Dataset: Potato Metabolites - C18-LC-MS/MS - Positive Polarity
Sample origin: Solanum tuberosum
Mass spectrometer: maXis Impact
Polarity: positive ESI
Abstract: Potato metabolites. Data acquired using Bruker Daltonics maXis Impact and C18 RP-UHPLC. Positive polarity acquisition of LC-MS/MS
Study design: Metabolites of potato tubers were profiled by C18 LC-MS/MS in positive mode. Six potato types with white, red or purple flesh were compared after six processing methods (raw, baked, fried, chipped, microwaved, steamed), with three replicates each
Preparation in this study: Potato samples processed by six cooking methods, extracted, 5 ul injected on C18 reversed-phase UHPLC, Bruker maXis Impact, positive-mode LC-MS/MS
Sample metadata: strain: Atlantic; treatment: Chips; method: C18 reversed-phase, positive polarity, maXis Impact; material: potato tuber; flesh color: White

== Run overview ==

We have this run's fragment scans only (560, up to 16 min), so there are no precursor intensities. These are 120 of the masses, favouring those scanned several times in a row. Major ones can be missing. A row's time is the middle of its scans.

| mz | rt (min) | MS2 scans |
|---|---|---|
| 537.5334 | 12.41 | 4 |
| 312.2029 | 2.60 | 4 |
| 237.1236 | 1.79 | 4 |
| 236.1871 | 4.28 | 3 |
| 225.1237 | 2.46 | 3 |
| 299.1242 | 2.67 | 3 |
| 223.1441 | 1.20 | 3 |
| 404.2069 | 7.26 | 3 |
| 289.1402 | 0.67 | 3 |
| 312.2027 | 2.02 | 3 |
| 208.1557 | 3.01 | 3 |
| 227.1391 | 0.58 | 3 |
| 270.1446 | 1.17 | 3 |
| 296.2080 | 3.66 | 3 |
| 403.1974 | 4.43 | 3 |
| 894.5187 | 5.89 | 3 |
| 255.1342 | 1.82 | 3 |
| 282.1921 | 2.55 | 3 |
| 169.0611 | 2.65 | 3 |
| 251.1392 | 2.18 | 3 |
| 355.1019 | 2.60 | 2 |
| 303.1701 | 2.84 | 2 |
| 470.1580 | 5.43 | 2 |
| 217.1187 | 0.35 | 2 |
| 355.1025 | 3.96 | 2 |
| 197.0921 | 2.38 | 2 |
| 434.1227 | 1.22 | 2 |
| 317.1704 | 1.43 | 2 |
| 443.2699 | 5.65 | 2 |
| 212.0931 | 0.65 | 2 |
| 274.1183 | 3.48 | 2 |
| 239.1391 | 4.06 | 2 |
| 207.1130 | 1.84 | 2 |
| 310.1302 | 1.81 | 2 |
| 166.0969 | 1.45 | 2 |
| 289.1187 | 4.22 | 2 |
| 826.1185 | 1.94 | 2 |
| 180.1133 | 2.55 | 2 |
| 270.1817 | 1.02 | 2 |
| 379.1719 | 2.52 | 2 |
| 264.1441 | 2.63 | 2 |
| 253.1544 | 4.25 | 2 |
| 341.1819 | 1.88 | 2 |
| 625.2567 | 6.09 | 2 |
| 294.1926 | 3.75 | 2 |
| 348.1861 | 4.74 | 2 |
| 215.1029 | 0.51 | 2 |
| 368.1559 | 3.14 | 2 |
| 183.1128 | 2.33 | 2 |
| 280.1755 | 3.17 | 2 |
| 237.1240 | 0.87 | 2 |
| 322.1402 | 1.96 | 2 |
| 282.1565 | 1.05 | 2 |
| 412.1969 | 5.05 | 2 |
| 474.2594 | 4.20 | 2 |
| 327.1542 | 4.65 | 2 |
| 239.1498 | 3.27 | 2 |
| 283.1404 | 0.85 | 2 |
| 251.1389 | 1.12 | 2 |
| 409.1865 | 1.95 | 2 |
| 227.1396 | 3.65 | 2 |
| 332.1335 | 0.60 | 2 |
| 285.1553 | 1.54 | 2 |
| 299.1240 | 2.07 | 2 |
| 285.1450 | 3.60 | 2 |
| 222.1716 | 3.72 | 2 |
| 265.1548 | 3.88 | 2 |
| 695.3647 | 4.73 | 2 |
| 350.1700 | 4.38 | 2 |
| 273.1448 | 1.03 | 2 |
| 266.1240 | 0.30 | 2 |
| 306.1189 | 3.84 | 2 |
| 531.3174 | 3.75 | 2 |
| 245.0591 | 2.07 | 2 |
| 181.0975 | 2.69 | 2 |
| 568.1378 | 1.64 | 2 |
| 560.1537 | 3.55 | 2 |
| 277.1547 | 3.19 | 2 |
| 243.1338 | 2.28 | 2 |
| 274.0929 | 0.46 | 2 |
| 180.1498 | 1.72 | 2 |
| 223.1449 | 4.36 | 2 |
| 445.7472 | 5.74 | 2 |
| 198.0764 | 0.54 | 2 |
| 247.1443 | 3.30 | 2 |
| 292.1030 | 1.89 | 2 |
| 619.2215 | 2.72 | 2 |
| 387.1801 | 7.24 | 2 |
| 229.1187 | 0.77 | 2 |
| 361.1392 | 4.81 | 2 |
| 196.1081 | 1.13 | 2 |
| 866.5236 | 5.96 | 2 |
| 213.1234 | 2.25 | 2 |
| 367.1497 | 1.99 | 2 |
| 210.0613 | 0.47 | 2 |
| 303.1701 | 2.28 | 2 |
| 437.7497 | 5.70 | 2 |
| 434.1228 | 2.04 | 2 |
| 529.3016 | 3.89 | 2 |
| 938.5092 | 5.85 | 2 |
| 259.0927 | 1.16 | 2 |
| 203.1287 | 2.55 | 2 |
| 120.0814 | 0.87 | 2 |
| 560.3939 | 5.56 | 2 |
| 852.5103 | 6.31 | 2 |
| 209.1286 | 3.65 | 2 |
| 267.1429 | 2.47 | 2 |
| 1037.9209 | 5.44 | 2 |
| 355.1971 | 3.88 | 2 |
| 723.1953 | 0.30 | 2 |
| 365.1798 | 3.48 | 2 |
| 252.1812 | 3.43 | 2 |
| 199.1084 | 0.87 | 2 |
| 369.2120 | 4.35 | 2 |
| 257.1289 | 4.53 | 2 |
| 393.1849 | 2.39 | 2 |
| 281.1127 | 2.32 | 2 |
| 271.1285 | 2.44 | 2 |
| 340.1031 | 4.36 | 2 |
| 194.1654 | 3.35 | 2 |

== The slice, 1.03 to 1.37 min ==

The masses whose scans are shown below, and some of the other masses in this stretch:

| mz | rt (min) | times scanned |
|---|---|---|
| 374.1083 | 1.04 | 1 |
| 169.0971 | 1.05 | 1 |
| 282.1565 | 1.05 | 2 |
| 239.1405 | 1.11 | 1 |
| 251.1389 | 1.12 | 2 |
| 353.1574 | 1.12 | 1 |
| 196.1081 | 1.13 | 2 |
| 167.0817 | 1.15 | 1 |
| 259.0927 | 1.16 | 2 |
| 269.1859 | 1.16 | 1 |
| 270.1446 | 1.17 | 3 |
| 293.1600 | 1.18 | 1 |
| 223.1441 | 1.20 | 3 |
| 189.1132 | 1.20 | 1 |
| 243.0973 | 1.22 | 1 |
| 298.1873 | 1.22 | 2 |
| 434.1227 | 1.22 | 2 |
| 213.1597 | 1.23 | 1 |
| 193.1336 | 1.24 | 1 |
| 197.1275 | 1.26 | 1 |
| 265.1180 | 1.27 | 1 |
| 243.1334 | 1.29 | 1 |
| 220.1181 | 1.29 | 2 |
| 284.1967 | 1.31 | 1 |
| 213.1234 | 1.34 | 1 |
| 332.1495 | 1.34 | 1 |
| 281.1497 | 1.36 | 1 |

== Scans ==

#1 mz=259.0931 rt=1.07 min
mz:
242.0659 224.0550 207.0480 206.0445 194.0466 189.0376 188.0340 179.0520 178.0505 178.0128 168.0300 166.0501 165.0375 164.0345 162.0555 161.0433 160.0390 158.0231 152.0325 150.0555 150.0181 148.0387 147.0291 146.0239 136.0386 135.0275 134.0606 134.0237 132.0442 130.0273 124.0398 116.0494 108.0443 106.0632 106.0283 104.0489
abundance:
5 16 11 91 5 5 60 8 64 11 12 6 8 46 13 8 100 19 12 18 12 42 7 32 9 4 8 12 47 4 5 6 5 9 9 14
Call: Composition C10H15N2O6+; not identified further.
Annotated peaks:
- 242.0659 C10H12NO6+ (loss of NH3)
- 224.0550 C10H10NO5+ (loss of H2O + NH3)
- 206.0445 C10H8NO4+ (loss of 2 H2O + NH3)
- 188.0340 C10H6NO3+
- 178.0505 C9H8NO3+
- 168.0300 C7H6NO4+ (loss of C3H9NO2)
- 166.0501 C8H8NO3+ (loss of C2H7NO3)
- 164.0345 C8H6NO3+
- 162.0555 C9H8NO2+
- 160.0390 C9H6NO2+
- 150.0555 C8H8NO2+
- 150.0181 C7H4NO3+
- 148.0387 C8H6NO2+
- 136.0386 C7H6NO2+
- 134.0606 C8H8NO+
- 134.0237 C7H4NO2+
- 132.0442 C8H6NO+
- 124.0398 C6H6NO2+
- 116.0494 C8H6N+
- 108.0443 C6H6NO+
- 106.0283 C6H4NO+
- 104.0489 C7H6N+

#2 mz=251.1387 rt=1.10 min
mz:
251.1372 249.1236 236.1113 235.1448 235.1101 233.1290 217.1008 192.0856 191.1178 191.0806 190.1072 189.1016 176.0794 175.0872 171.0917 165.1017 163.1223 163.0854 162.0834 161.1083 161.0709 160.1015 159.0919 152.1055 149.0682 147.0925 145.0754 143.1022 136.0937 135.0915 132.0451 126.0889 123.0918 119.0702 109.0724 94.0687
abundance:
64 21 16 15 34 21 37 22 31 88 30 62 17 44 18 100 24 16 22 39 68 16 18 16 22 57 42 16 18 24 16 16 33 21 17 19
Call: Ion C13H19N2O3+, likely [M+H]+ of C13H18N2O3; structure open.
Annotated peaks:
- 251.1372 C13H19N2O3+ (precursor)
- 233.1290 C13H17N2O2+ (loss of H2O)
- 191.1178 C11H15N2O+ (loss of C2H4O2)
- 191.0806 C10H11N2O2+ (loss of C3H8O)
- 189.1016 C11H13N2O+ (loss of C2H6O2)
- 175.0872 C10H11N2O+ (loss of C3H8O2)
- 171.0917 C11H11N2+
- 165.1017 C9H13N2O+ (loss of C4H6O2)
- 163.1223 C10H15N2+ (loss of C3H4O3)
- 163.0854 C9H11N2O+ (loss of C4H8O2)
- 161.1083 C10H13N2+ (loss of C3H6O3)
- 161.0709 C9H9N2O+ (loss of C4H10O2)
- 159.0919 C10H11N2+ (loss of C3H8O3)
- 147.0925 C9H11N2+
- 145.0754 C9H9N2+
- 135.0915 C8H11N2+
- 132.0451 C8H6NO+
- 123.0918 C7H11N2+
- 119.0702 C5H11O3+

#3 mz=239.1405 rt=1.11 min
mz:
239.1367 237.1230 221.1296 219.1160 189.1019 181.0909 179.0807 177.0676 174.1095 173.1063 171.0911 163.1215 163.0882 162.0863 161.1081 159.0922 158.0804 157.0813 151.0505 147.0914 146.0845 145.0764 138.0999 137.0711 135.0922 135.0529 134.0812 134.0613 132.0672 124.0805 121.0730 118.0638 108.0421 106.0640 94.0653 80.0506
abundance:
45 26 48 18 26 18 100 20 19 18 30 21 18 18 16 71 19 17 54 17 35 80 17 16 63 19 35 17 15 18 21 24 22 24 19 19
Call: Ion formula probably C12H19N2O3+. This ion alone may not settle the call.
Annotated peaks:
- 239.1367 C12H19N2O3+ (precursor)
- 221.1296 C12H17N2O2+ (loss of H2O)
- 189.1019 C11H13N2O+
- 179.0807 C9H11N2O2+ (loss of C3H8O)
- 173.1063 C11H13N2+
- 171.0911 C11H11N2+
- 161.1081 C10H13N2+ (loss of C2H6O3)
- 159.0922 C10H11N2+
- 158.0804 C7H12NO3+ (loss of C5H7N)
- 151.0505 C7H7N2O2+ (loss of C5H12O)
- 147.0914 C9H11N2+ (loss of C3H8O3)
- 146.0845 C9H10N2+•
- 145.0764 C9H9N2+
- 137.0711 C7H9N2O+
- 135.0922 C8H11N2+
- 134.0812 C5H12NO3+
- 132.0672 C8H8N2+•
- 118.0638 C8H8N+
- 106.0640 C7H8N+
- 94.0653 C6H8N+
- 80.0506 C5H6N+

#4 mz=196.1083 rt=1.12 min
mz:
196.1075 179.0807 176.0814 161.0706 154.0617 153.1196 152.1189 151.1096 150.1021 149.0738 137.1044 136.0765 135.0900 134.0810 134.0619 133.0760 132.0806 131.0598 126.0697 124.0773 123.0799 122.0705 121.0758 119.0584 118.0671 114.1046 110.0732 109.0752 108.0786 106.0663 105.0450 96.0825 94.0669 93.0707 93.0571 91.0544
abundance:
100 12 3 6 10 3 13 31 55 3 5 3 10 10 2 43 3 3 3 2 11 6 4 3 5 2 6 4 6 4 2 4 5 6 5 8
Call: Composition C9H14N3O2+; not identified further.
Annotated peaks:
- 196.1075 C9H14N3O2+ (precursor)
- 179.0807 C9H11N2O2+ (loss of NH3)
- 161.0706 C9H9N2O+ (loss of H2O + NH3)
- 154.0617 C6H8N3O2+ (loss of C3H6)
- 152.1189 C8H14N3+ (loss of CO2)
- 151.1096 C8H13N3+•
- 150.1021 C8H12N3+ (loss of CH2O2)
- 136.0765 C8H10NO+ (loss of CH4N2O)
- 133.0760 C8H9N2+ (loss of CH5NO2)
- 131.0598 C8H7N2+
- 123.0799 C8H11O+ (loss of CH3N3O)
- 122.0705 C6H8N3+ (loss of C3H6O2)
- 121.0758 C7H9N2+ (loss of C2H5NO2)
- 109.0752 C6H9N2+ (loss of C3H5NO2)
- 106.0663 C7H8N+ (loss of C2H6N2O2)
- 105.0450 C6H5N2+ (loss of C3H9NO2)
- 93.0707 C7H9+
- 91.0544 C7H7+

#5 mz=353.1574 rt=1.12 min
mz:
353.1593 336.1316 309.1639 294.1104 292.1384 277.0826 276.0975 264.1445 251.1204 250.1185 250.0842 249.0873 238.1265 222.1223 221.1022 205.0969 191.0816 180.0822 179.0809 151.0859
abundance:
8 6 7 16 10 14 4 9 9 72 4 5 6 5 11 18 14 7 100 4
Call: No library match. No confident formula.

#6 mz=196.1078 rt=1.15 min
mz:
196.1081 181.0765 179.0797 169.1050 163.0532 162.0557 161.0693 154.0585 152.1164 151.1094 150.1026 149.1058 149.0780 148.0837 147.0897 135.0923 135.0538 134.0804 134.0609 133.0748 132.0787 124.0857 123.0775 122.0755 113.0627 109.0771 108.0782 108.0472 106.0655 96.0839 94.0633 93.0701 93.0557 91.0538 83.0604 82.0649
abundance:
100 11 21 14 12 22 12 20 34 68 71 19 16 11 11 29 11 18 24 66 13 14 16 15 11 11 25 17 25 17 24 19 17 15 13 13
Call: Ion formula probably C9H14N3O2+. This scan alone may not settle the call.

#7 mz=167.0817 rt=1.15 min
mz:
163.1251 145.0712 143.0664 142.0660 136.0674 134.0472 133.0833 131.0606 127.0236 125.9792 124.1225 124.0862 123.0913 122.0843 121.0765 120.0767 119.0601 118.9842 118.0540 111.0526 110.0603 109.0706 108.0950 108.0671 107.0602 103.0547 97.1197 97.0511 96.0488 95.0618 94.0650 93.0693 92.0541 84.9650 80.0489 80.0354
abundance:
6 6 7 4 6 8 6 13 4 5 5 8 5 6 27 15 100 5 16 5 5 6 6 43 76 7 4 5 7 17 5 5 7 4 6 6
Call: Ion C8H11N2O2+, likely [M+H]+ of C8H10N2O2; structure open.
Ranked candidates for C8H10N2O2 [M+H]+:
- [(7S)-7,8-dihydro-5H-pyrano[3,4-b]pyrazin-7-yl]methanol, OCC1Cc2nccnc2CO1, p=0.12
- 5,7,8,9-tetrahydrooxepino[3,4-b]pyrazin-8-ol, OC1COCc2nccnc2C1, p=0.12
- other, p=0.76
Annotated peaks:
- 131.0606 C8H7N2+ (loss of 2 H2O)
- 123.0913 C7H11N2+ (loss of CO2)
- 121.0765 C7H9N2+ (loss of CH2O2)
- 119.0601 C7H7N2+ (loss of CH4O2)
- 110.0603 C6H8NO+ (loss of C2H3NO)
- 108.0671 C6H8N2+•
- 107.0602 C6H7N2+ (loss of C2H4O2)
- 94.0650 C6H8N+ (loss of C2H3NO2)
- 93.0693 C7H9+ (loss of CH2N2O2)
- 80.0489 C5H6N+ (loss of C3H5NO2)

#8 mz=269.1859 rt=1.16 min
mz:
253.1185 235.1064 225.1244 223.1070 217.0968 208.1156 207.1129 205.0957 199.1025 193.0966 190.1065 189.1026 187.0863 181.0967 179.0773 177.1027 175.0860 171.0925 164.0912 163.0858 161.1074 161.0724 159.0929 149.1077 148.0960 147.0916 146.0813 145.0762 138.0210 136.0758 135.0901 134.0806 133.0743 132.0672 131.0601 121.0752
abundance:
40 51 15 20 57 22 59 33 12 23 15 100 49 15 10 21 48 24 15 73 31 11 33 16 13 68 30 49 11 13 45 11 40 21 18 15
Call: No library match. Tentative formulas, best first: C14H25N2O3+ 0.20. Fragments with one fitting formula: 146.0813 C6H12NO3+.

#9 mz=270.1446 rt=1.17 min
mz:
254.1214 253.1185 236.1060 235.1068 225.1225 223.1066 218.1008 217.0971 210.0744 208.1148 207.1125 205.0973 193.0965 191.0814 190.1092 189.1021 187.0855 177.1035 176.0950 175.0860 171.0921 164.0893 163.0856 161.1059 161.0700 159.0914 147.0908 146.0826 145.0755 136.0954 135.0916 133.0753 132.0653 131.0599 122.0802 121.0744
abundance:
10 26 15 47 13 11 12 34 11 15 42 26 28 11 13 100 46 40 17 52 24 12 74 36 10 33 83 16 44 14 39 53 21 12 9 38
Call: Composition C12H20N3O4+; not identified further.
Annotated peaks:
- 253.1185 C12H17N2O4+ (loss of NH3)
- 235.1068 C12H15N2O3+ (loss of H2O + NH3)
- 225.1225 C11H17N2O3+ (loss of CH3NO)
- 223.1066 C11H15N2O3+ (loss of CH5NO)
- 217.0971 C12H13N2O2+ (loss of 2 H2O + NH3)
- 210.0744 C10H12NO4+ (loss of C2H8N2)
- 207.1125 C11H15N2O2+ (loss of CH5NO2)
- 205.0973 C11H13N2O2+
- 193.0965 C10H13N2O2+ (loss of C2H7NO2)
- 191.0814 C10H11N2O2+
- 190.1092 C11H14N2O+•
- 189.1021 C11H13N2O+
- 187.0855 C11H11N2O+
- 176.0950 C10H12N2O+•
- 175.0860 C10H11N2O+
- 171.0921 C11H11N2+
- 163.0856 C9H11N2O+
- 161.0700 C9H9N2O+
- 159.0914 C10H11N2+
- 147.0908 C9H11N2+
- 146.0826 C9H10N2+•
- 145.0755 C9H9N2+
- 135.0916 C8H11N2+
- 133.0753 C8H9N2+
- 132.0653 C5H10NO3+
- 131.0599 C8H7N2+

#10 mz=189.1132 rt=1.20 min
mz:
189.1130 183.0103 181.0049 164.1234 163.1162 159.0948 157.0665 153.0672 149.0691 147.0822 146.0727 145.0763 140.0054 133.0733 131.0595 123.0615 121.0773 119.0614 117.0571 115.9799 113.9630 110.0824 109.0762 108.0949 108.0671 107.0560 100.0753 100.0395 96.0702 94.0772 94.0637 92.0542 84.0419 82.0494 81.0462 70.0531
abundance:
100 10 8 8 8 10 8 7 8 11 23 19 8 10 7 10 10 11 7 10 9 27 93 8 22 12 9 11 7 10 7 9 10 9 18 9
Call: Ion formula probably C10H13N4+.

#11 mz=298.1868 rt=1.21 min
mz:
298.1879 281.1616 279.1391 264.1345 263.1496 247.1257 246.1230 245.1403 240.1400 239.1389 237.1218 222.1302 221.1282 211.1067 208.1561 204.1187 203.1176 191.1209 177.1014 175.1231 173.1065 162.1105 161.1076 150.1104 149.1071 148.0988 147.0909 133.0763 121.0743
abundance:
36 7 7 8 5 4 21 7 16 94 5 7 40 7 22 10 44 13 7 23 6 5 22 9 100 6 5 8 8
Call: Ion formula probably C13H24N5O3+.
Annotated peaks:
- 298.1879 C13H24N5O3+ (precursor)
- 281.1616 C13H21N4O3+ (loss of NH3)
- 263.1496 C13H19N4O2+ (loss of H2O + NH3)
- 245.1403 C13H17N4O+ (loss of 2 H2O + NH3)
- 239.1389 C12H19N2O3+ (loss of CH5N3)
- 221.1282 C12H17N2O2+ (loss of CH7N3O)
- 211.1067 C10H15N2O3+ (loss of C3H9N3)
- 208.1561 C10H18N5+ (loss of C3H6O3)
- 203.1176 C12H15N2O+
- 177.1014 C10H13N2O+
- 175.1231 C11H15N2+
- 173.1065 C11H13N2+
- 161.1076 C10H13N2+
- 149.1071 C9H13N2+
- 147.0909 C9H11N2+
- 133.0763 C8H9N2+

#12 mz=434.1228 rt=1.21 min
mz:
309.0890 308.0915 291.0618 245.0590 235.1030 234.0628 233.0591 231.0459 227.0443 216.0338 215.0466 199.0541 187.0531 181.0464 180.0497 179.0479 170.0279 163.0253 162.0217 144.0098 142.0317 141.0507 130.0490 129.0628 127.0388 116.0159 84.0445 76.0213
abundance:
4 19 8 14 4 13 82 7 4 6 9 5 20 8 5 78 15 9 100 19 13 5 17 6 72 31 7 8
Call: Ion C16H24N3O9S+, likely [M+H]+ of C16H23N3O9S; structure open.
Annotated peaks:
- 309.0890 C14H17N2O4S+
- 308.0915 C10H18N3O6S+
- 291.0618 C13H11N2O6+
- 245.0590 C9H13N2O4S+
- 227.0443 C12H7N2O3+
- 215.0466 C11H7N2O3+
- 181.0464 C4H9N2O6+
- 170.0279 C7H8NO2S+
- 162.0217 C5H8NO3S+
- 142.0317 C6H8NOS+
- 141.0507 C2H9N2O5+
- 130.0490 C5H8NO3+
- 127.0388 C6H7O3+
- 116.0159 C4H6NOS+
- 84.0445 C4H6NO+
- 76.0213 C2H6NS+

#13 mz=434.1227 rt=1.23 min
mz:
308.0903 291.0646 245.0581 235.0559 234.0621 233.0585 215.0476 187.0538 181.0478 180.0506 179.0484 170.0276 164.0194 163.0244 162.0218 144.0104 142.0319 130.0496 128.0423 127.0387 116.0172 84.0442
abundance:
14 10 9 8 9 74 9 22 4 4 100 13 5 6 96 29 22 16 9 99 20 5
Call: Ion C16H24N3O9S+, likely [M+H]+ of C16H23N3O9S; structure open.
Annotated peaks:
- 308.0903 C10H18N3O6S+
- 291.0646 C10H15N2O6S+
- 245.0581 C9H13N2O4S+
- 170.0276 C7H8NO2S+
- 164.0194 C4H6NO6+
- 162.0218 C5H8NO3S+
- 144.0104 C5H6NO2S+
- 142.0319 C6H8NOS+
- 130.0496 C5H8NO3+
- 127.0387 C6H7O3+
- 116.0172 C4H6NOS+
- 84.0442 C4H6NO+

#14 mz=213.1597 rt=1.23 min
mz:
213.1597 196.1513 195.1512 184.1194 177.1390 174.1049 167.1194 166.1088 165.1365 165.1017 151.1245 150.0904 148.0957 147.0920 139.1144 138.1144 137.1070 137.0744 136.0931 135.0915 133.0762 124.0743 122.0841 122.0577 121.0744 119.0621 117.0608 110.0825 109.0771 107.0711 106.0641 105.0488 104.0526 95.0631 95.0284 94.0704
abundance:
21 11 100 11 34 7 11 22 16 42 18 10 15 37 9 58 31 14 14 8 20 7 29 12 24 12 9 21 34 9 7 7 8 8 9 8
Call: Ion C11H21N2O2+, likely [M+H]+ of C11H20N2O2; structure open.
Annotated peaks:
- 213.1597 C11H21N2O2+ (precursor)
- 177.1390 C11H17N2+ (loss of 2 H2O)
- 166.1088 C9H14N2O+•
- 165.1017 C9H13N2O+
- 150.0904 C9H12NO+
- 147.0920 C9H11N2+
- 137.1070 C8H13N2+ (loss of C3H8O2)
- 135.0915 C8H11N2+
- 133.0762 C8H9N2+
- 122.0841 C7H10N2+•
- 109.0771 C6H9N2+
- 106.0641 C7H8N+

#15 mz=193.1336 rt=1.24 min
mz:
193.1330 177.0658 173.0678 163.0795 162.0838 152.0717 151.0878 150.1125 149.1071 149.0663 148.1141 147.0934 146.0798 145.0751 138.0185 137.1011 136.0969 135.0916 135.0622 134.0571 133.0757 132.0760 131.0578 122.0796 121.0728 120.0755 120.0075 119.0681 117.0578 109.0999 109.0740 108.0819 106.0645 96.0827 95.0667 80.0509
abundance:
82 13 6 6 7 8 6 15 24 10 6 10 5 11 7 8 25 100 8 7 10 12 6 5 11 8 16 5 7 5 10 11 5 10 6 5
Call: Ion C11H17N2O+, likely [M+H]+ of C11H16N2O; structure open.
Annotated peaks:
- 193.1330 C11H17N2O+ (precursor)
- 149.1071 C9H13N2+ (loss of C2H4O)
- 145.0751 C9H9N2+
- 135.0916 C8H11N2+ (loss of C3H6O)
- 133.0757 C8H9N2+ (loss of C3H8O)
- 109.0999 C8H13+ (loss of C3H4N2O)
- 108.0819 C7H10N+ (loss of C4H7NO)
- 106.0645 C7H8N+ (loss of C4H9NO)

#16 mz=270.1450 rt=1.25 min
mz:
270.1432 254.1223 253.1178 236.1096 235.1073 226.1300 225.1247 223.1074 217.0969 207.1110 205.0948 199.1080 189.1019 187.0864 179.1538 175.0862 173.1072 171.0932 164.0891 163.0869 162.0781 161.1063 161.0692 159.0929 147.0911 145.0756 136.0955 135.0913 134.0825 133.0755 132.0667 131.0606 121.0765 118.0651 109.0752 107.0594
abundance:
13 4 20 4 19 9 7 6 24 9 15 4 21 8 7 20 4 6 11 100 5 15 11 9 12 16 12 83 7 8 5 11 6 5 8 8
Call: Ion C12H20N3O4+, likely [M+H]+ of C12H19N3O4; structure open.
Annotated peaks:
- 270.1432 C12H20N3O4+ (precursor)
- 253.1178 C12H17N2O4+ (loss of NH3)
- 235.1073 C12H15N2O3+ (loss of H2O + NH3)
- 225.1247 C11H17N2O3+ (loss of CH3NO)
- 223.1074 C11H15N2O3+ (loss of CH5NO)
- 217.0969 C12H13N2O2+ (loss of 2 H2O + NH3)
- 199.1080 C9H15N2O3+ (loss of C3H5NO)
- 189.1019 C11H13N2O+
- 187.0864 C11H11N2O+
- 179.1538 C11H19N2+ (loss of CHNO4)
- 175.0862 C10H11N2O+
- 173.1072 C11H13N2+
- 163.0869 C9H11N2O+
- 161.1063 C10H13N2+
- 147.0911 C9H11N2+
- 145.0756 C9H9N2+
- 135.0913 C8H11N2+
- 133.0755 C8H9N2+
- 131.0606 C8H7N2+
- 121.0765 C7H9N2+
- 118.0651 C8H8N+
- 109.0752 C6H9N2+
- 107.0594 C6H7N2+

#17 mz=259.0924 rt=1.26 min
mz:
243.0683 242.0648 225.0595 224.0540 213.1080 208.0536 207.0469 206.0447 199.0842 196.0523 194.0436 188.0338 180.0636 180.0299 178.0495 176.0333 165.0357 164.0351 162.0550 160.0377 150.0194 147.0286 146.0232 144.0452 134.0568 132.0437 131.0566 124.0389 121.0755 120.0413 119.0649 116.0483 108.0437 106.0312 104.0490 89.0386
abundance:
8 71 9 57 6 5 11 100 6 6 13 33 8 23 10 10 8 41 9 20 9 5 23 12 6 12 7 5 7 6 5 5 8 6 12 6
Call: Ion C10H15N2O6+, likely [M+NH4]+ of C10H11NO6; structure open.
Annotated peaks:
- 242.0648 C10H12NO6+ (loss of NH3)
- 224.0540 C10H10NO5+ (loss of H2O + NH3)
- 206.0447 C10H8NO4+ (loss of 2 H2O + NH3)
- 194.0436 C9H8NO4+
- 188.0338 C10H6NO3+
- 180.0299 C8H6NO4+
- 178.0495 C9H8NO3+
- 176.0333 C9H6NO3+
- 164.0351 C8H6NO3+
- 162.0550 C9H8NO2+
- 150.0194 C7H4NO3+
- 144.0452 C9H6NO+
- 132.0437 C8H6NO+
- 124.0389 C6H6NO2+
- 121.0755 C7H9N2+
- 116.0483 C8H6N+
- 108.0437 C6H6NO+
- 104.0490 C7H6N+
- 89.0386 C7H5+

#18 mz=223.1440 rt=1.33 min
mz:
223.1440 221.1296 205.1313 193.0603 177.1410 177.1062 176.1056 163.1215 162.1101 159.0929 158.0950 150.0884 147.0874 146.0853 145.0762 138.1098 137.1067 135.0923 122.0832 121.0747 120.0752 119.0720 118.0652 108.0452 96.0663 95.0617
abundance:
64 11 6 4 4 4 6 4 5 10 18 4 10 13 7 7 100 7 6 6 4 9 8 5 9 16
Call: Composition C12H19N2O2+; not identified further.
Annotated peaks:
- 223.1440 C12H19N2O2+ (precursor)
- 176.1056 C11H14NO+ (loss of CH5NO)
- 145.0762 C9H9N2+
- 137.1067 C8H13N2+ (loss of C4H6O2)
- 135.0923 C8H11N2+ (loss of C4H8O2)
- 121.0747 C7H9N2+
- 118.0652 C8H8N+
- 108.0452 C6H6NO+

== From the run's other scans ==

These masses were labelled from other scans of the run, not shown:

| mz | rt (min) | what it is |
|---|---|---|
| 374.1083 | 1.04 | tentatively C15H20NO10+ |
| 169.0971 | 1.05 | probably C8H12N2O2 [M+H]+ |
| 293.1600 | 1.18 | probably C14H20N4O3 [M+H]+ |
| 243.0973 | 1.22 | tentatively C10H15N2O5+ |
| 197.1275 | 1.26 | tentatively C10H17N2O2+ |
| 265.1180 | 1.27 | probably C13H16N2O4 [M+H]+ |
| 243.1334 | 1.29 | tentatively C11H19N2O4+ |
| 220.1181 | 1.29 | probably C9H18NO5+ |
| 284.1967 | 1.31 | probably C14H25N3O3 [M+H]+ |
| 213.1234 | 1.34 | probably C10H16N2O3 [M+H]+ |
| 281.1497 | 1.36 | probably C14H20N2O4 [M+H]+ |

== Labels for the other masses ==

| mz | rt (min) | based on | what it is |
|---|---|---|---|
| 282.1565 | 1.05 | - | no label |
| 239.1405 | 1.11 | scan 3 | tentatively C12H19N2O3+ |
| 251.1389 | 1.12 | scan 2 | probably C13H18N2O3 [M+H]+ |
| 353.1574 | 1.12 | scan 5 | no label |
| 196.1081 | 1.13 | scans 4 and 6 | C9H14N3O2+ |
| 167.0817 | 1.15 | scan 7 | probably C8H10N2O2 [M+H]+ |
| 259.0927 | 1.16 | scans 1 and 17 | probably C10H11NO6 [M+NH4]+ |
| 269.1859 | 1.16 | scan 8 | no label |
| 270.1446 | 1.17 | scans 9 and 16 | probably C12H19N3O4 [M+H]+ |
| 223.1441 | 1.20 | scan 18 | C12H19N2O2+ |
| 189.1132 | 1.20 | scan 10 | tentatively C10H13N4+ |
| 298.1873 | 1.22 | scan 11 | tentatively C13H24N5O3+ |
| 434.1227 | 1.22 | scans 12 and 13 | probably C16H23N3O9S [M+H]+ |
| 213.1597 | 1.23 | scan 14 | probably C11H20N2O2 [M+H]+ |
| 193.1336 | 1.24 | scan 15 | probably C11H16N2O [M+H]+ |
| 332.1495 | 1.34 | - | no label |